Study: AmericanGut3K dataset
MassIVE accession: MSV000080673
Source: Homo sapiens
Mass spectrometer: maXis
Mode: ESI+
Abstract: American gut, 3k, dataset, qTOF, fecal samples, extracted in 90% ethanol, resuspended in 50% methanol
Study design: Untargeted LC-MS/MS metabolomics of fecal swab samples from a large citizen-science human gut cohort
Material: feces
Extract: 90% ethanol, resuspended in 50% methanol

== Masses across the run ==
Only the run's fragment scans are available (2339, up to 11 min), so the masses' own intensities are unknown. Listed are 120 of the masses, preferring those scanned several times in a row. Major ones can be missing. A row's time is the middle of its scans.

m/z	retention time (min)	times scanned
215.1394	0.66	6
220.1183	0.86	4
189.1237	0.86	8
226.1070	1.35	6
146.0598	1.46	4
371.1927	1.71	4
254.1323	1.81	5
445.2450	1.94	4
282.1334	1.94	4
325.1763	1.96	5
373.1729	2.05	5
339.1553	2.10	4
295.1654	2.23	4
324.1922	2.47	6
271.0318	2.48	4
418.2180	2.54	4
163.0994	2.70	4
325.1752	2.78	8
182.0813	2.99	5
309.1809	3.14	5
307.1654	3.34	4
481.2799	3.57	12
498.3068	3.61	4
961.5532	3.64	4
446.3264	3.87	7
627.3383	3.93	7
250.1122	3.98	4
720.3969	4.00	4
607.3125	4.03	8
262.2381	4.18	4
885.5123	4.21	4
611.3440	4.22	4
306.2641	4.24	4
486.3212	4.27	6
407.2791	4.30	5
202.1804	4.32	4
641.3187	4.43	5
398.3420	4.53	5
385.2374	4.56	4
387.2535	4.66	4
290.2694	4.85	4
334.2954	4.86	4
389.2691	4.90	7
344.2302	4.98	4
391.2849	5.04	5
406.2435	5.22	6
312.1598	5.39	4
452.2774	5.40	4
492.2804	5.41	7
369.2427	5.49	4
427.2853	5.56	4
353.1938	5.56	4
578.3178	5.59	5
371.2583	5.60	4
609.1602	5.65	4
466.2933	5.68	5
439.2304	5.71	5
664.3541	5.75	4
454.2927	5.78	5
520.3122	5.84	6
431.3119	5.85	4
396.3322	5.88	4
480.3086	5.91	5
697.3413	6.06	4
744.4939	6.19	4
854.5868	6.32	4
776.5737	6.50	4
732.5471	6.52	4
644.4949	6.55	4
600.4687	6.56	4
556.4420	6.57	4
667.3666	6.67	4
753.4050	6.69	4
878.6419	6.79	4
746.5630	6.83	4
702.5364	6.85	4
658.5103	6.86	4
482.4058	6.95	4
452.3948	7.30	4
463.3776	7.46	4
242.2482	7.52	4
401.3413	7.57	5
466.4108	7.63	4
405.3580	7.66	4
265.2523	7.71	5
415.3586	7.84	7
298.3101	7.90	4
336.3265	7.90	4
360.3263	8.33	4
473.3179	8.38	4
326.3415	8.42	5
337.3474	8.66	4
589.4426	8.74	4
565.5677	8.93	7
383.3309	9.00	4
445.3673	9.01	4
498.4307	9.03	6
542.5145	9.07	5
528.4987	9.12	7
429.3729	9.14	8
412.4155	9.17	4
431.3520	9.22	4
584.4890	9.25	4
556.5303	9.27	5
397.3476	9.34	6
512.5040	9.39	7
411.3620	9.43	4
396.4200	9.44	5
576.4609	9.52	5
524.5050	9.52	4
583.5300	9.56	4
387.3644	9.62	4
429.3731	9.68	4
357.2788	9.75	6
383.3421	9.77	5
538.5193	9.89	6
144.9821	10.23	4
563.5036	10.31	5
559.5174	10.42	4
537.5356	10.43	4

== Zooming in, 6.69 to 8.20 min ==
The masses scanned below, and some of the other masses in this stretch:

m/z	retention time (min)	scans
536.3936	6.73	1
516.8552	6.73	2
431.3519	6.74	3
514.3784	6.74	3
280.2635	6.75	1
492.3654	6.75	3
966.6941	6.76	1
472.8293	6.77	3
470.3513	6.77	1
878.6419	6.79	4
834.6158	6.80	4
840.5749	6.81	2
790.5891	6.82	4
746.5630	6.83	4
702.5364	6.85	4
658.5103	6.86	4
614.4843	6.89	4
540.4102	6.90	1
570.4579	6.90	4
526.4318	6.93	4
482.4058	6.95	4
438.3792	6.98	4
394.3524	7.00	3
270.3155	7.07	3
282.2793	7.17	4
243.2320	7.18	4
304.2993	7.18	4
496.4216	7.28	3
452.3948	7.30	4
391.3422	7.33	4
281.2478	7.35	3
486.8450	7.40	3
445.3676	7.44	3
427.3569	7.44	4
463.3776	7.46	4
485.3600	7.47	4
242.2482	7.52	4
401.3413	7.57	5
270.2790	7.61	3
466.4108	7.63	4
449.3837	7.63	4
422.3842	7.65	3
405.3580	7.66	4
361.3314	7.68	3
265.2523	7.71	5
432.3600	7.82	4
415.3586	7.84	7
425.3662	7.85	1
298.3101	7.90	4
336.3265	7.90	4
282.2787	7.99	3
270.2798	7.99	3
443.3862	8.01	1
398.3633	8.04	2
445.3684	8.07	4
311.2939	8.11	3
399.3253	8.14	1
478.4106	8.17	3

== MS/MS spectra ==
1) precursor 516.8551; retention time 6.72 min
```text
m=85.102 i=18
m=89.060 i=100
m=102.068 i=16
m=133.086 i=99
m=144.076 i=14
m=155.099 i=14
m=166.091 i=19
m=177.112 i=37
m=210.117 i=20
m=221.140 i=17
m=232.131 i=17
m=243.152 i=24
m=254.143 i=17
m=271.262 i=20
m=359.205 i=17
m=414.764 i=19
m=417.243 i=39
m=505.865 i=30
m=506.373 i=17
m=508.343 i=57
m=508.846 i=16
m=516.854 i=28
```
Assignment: Fragments with one fitting formula: 133.086 C6H13O3+, 89.060 C4H9O2+. Formula: undetermined. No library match.

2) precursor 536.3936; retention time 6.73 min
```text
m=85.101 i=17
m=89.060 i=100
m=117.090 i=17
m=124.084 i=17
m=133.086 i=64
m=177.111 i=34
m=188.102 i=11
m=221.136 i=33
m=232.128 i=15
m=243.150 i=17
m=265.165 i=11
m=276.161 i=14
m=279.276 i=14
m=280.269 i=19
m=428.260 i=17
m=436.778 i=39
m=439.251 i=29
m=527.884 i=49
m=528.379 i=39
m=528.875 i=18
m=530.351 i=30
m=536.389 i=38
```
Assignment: Tentative composition C31H54NO6+. Some main peaks are unassigned, so the spectrum may be mixed.

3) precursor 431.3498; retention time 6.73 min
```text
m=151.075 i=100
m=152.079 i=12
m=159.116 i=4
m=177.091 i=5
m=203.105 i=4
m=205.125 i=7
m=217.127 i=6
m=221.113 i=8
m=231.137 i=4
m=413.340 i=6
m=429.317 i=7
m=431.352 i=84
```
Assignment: Likely formula C28H46O3 ([M+H]+, ion C28H47O3+). Estimated probability 0.79. Likely class: Prenol lipids. This scan alone may not settle the call.
Peak assignments:
431.352 C28H47O3+ precursor
413.340 C28H45O2+ loss of H2O
177.091 C11H13O2+
151.075 C9H11O2+
Chance of each structure for C28H46O3 [M+H]+:
Cc1c(O)cc2c(c1C)OC(C)(C(=O)CCC(C)CCCC(C)CCCC(C)C)CC2 (in silico) 0.07
Cc1c(O)cc2c(c1C)OC(C)(CCCC(C)CCCC(C)CCCC(C)C)CC2=O 0.04
none of these 0.89

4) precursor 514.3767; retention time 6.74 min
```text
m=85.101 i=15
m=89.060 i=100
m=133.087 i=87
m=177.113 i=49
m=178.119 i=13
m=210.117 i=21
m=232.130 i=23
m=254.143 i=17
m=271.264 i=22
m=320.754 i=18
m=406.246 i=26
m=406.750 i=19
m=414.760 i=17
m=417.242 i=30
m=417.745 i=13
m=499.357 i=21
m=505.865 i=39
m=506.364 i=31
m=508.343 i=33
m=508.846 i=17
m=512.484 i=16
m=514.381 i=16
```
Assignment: Fragments with one fitting formula: 89.060 C4H9O2+, 85.101 C6H13+. Formula: undetermined. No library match.

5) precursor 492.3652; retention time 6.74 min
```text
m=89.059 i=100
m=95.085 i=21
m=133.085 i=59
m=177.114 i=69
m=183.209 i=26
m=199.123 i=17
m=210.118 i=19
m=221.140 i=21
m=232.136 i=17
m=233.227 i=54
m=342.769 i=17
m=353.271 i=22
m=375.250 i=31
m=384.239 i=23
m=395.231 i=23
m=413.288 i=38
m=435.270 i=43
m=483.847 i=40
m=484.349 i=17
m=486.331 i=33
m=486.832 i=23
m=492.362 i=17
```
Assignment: Fragments with one fitting formula: 89.059 C4H9O2+. Formula: undetermined. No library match.

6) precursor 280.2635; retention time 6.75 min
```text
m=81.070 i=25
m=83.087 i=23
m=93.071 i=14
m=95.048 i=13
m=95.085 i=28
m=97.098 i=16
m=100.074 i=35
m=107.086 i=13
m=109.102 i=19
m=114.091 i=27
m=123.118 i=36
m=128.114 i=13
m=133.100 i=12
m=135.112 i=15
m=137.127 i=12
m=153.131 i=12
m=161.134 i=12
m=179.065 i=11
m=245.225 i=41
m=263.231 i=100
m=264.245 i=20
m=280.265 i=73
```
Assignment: Tentative composition C18H34NO+.

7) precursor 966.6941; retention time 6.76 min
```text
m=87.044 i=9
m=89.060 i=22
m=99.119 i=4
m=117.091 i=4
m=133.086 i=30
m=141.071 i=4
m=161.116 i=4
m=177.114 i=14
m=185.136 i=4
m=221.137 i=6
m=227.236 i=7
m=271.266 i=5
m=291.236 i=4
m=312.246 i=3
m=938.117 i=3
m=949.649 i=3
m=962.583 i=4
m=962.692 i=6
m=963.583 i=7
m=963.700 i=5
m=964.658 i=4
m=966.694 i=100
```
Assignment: Ion formula C47H100NO18+; adduct and structure open. This scan alone may not settle the call.

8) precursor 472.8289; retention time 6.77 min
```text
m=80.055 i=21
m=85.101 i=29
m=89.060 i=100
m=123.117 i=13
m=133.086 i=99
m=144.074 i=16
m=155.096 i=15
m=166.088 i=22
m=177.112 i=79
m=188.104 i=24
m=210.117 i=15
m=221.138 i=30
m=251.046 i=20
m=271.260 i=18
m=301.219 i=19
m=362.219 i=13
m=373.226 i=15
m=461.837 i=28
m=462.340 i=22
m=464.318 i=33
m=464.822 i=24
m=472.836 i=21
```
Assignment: Fragments with one fitting formula: 133.086 C6H13O3+, 123.117 C9H15+, 89.060 C4H9O2+, 85.101 C6H13+. Formula: undetermined. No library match.

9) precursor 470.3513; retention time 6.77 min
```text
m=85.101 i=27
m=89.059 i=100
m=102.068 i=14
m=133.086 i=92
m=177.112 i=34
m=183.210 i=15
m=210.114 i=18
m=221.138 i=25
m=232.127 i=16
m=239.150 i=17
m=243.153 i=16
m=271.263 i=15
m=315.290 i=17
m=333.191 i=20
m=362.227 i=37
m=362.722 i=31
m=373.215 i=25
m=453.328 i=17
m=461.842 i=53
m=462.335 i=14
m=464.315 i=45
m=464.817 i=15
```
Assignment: Fragments with one fitting formula: 85.101 C6H13+. Formula: undetermined. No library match.

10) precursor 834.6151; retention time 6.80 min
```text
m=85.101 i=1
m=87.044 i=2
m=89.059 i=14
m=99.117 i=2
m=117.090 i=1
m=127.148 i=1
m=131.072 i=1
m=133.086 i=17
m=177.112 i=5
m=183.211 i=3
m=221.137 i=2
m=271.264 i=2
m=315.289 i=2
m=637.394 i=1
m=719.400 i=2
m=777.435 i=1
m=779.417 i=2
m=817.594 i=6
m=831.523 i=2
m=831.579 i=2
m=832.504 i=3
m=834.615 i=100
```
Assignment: Tentative composition C41H88NO15+. Estimated probability 0.68.
Peak assignments:
834.615 C41H88NO15+ precursor
315.289 C19H39O3+
271.264 C17H35O2+
183.211 C13H27+
177.112 C8H17O4+
133.086 C6H13O3+
127.148 C9H19+
117.090 C6H13O2+
99.117 C7H15+
89.059 C4H9O2+
87.044 C4H7O2+
85.101 C6H13+
Chance of each structure for C41H84O15 [M+NH4]+:
CCCCCCCCCCCCCOCCOCCOCCOCCOCCOCCOCCOCCOCCOCCOCCOCCOCCOCCO 0.32
CC(C)CCCCCCCCCCOCCOCCOCCOCCOCCOCCOCCOCCOCCOCCOCCOCCOCCOCCO 0.05
none of these 0.63

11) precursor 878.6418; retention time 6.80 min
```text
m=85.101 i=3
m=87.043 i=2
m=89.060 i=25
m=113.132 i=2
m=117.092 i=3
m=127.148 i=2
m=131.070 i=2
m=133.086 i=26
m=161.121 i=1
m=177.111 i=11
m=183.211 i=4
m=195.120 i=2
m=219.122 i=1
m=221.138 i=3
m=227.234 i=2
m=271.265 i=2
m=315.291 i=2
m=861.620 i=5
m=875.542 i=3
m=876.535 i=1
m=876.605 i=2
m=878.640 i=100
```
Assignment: Tentative composition C43H92NO16+. Estimated probability 0.71.
Peak assignments:
878.640 C43H92NO16+ precursor
221.138 C10H21O5+
219.122 C10H19O5+
183.211 C13H27+
177.111 C8H17O4+
133.086 C6H13O3+
131.070 C6H11O3+
127.148 C9H19+
117.092 C6H13O2+
113.132 C8H17+
89.060 C4H9O2+
85.101 C6H13+
Chance of each structure for C43H88O16 [M+NH4]+:
CCCCCCCCCCCCCOCCOCCOCCOCCOCCOCCOCCOCCOCCOCCOCCOCCOCCOCCOCCO 0.36
CC(C)CCCCCCCCCCOCCOCCOCCOCCOCCOCCOCCOCCOCCOCCOCCOCCOCCOCCOCCO 0.07
none of these 0.57

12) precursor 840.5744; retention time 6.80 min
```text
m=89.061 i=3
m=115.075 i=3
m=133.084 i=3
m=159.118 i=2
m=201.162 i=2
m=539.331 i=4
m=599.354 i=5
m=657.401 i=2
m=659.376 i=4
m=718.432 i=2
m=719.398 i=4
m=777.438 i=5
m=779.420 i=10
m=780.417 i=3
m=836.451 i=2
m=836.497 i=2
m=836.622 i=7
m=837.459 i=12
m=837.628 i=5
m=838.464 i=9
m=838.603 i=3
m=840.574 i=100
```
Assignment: Tentative composition C44H84NNaO10P+. Another ion of the same compound would help confirm this.

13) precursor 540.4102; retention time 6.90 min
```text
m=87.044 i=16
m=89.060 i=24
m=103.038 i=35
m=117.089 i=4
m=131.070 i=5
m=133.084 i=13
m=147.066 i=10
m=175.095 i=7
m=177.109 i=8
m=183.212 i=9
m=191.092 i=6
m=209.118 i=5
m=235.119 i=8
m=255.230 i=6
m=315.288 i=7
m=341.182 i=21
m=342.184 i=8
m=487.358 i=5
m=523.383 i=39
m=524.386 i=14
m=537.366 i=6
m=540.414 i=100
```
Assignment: Likely formula C27H54O9 ([M+NH4]+, ion C27H58NO9+). Estimated probability 0.95. Likely class: Carboxylic acids and derivatives.
Peak assignments:
540.414 C27H58NO9+ precursor
523.383 C27H55O9+ loss of NH3
341.182 C14H29O9+ loss of C13H29N
209.118 C12H17O3+
191.092 C8H15O5+
147.066 C6H11O4+
131.070 C6H11O3+
103.038 C4H7O3+
89.060 C4H9O2+
87.044 C4H7O2+
Chance of each structure for C27H54O9 [M+NH4]+:
CCCCCCCCCCCCCOCCOCCOCCOCCOCCOCCOCC(=O)O 0.44
none of these 0.56

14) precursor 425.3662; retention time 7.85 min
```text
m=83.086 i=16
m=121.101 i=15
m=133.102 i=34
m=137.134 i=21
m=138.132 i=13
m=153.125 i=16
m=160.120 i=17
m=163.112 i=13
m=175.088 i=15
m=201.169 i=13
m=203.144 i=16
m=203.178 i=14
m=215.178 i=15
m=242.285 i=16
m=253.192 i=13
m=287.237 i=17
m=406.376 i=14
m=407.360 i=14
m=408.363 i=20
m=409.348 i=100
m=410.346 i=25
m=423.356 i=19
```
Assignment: Fragments with one fitting formula: 163.112 C11H15O+, 133.102 C10H13+, 121.101 C9H13+, 83.086 C6H11+. Formula: undetermined. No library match.

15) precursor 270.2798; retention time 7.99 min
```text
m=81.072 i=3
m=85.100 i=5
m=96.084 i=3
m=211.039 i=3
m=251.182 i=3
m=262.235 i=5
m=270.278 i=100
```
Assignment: Tentative composition C17H36NO+. This scan alone may not settle the call.

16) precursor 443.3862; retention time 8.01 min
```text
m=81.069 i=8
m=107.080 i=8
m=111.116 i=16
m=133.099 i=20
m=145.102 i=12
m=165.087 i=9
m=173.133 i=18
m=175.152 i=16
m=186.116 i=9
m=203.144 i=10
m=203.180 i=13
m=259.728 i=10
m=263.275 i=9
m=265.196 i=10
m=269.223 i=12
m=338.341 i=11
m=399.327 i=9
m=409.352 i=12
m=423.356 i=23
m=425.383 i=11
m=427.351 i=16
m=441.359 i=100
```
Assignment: Fragments with one fitting formula: 173.133 C13H17+, 145.102 C11H13+, 111.116 C8H15+. Formula: undetermined. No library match.

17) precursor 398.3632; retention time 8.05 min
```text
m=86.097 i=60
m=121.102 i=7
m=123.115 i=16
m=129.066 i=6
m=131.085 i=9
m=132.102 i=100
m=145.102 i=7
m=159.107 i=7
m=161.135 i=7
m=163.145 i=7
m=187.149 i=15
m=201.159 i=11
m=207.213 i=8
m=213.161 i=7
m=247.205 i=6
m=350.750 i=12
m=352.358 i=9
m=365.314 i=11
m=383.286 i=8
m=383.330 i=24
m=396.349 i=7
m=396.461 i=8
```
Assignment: Likely 4-methyl-2-(octadecanoylamino)pentanoic acid, CCCCCCCCCCCCCCCCCC(=O)NC(CC(C)C)C(=O)O or a close isomer (C24H47NO3, [M+H]+). Estimated probability 0.75. Likely class: Carboxylic acids and derivatives.
Peak assignments:
352.358 C23H46NO+ loss of CH2O2
145.102 C11H13+
132.102 C6H14NO2+
121.102 C9H13+
86.097 C5H12N+
Chance of each structure for C24H47NO3 [M+H]+:
4-methyl-2-(octadecanoylamino)pentanoic acid, CCCCCCCCCCCCCCCCCC(=O)NC(CC(C)C)C(=O)O 0.32
2-(octadecanoylamino)hexanoic acid, CCCCCCCCCCCCCCCCCC(=O)NC(CCCC)C(=O)O 0.06
3-methyl-2-(octadecanoylamino)pentanoic acid, CCCCCCCCCCCCCCCCCC(=O)NC(C(=O)O)C(C)CC 0.03
none of these 0.59

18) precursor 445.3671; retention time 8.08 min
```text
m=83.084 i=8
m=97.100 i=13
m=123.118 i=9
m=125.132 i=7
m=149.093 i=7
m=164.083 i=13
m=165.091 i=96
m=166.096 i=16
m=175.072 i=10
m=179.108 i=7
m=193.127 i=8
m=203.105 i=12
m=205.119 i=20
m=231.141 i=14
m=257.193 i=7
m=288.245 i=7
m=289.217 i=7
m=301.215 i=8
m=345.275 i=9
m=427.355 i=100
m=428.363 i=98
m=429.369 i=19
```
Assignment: Ion formula C29H49O3+; adduct and structure open. This scan alone may not settle the call.

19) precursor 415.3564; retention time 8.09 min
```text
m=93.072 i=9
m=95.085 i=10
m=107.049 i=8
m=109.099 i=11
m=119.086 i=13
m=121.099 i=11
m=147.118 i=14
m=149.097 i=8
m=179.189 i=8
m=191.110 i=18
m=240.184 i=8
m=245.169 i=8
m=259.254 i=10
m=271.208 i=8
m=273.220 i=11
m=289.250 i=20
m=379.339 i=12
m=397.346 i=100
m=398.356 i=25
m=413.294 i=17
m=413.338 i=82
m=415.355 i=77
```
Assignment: Precursor loses H2O to 397.346. Fragments with one fitting formula: 119.086 C9H11+. Formula: undetermined. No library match.

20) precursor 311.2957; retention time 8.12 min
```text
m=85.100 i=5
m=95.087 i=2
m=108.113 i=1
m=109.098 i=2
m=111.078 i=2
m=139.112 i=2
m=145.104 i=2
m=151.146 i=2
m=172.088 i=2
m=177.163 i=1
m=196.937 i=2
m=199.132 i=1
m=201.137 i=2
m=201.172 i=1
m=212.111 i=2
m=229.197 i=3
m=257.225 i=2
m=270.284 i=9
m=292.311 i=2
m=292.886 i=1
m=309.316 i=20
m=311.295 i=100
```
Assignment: Tentative composition C20H39O2+. This scan alone may not settle the call.

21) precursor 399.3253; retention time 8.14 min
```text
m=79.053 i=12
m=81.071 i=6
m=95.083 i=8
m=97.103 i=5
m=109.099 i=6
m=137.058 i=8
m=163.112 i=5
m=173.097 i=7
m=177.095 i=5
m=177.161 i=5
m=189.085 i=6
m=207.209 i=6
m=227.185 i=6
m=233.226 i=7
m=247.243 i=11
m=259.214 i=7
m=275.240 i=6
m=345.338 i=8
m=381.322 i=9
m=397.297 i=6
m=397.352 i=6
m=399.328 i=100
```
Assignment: Ion formula C27H43O2+; adduct and structure open.

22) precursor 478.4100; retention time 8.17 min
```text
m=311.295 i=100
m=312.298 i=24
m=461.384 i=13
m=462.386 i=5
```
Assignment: Ion formula C26H56NO6+; adduct and structure open. Some main peaks are unassigned, so the spectrum may be mixed.

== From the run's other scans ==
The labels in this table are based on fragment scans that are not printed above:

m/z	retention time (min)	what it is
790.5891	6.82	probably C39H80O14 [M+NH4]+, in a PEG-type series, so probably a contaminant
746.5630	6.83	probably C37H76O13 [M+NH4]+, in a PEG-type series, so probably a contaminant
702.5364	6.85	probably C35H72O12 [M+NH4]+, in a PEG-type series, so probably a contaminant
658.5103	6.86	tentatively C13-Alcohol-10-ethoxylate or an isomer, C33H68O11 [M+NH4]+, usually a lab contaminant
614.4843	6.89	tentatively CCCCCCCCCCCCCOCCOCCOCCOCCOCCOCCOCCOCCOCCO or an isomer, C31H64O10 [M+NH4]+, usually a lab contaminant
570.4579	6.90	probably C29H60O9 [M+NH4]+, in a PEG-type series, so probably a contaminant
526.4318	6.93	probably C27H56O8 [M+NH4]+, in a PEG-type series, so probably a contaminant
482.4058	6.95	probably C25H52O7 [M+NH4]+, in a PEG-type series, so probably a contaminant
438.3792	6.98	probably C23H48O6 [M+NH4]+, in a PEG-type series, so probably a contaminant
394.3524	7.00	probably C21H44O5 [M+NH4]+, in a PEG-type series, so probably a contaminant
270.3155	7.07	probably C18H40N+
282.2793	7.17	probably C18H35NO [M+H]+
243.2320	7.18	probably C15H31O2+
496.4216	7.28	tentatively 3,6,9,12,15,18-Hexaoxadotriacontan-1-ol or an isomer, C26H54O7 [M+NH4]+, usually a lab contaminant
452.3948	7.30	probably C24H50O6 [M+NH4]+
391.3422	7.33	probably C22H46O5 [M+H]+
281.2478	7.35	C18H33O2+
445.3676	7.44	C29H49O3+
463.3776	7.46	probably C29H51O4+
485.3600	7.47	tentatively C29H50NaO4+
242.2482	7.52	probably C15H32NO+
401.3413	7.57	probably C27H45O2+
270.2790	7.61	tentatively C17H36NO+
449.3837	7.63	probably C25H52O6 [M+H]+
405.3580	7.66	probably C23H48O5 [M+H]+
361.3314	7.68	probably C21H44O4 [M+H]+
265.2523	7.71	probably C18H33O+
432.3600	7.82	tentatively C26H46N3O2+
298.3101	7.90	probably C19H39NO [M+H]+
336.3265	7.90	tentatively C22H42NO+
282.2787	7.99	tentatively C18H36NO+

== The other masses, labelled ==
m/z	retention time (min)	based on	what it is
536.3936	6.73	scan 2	tentatively C31H54NO6+ (the spectrum may be mixed)
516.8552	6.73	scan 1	unlabelled
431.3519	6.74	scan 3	probably C28H46O3 [M+H]+
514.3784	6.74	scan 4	unlabelled
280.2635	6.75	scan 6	tentatively C18H34NO+
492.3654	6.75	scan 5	unlabelled
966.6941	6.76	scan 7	probably C47H100NO18+
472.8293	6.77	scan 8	unlabelled
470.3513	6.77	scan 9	unlabelled
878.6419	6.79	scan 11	tentatively C43H92NO16+, in a PEG-type series, so probably a contaminant
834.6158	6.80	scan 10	tentatively C41H88NO15+, in a PEG-type series, so probably a contaminant
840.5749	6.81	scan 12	tentatively C44H84NNaO10P+
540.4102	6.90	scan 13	probably C27H54O9 [M+NH4]+
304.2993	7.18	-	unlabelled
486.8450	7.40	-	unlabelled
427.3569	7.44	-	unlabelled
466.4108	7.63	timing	probably [M+NH4]+ of the molecule that gives 449.3837 (C25H52O6)
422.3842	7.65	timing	probably [M+NH4]+ of the molecule that gives 405.3580 (C23H48O5)
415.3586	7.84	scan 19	unlabelled
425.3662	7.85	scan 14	unlabelled
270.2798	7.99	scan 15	tentatively C17H36NO+
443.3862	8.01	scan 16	unlabelled
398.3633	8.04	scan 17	likely 4-methyl-2-(octadecanoylamino)pentanoic acid or an isomer, C24H47NO3 [M+H]+
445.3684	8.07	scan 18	probably C29H49O3+
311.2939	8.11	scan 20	tentatively C20H39O2+
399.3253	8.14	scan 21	probably C27H43O2+
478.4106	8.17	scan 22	probably C26H56NO6+ (the spectrum may be mixed)

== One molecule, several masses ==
- At 7.63 min, 2 masses probably come from one molecule, C25H52O6: 449.3837 [M+H]+ and 466.4108 [M+NH4]+.
- At 7.66 min, 2 masses probably come from one molecule, C23H48O5: 405.3580 [M+H]+ and 422.3842 [M+NH4]+.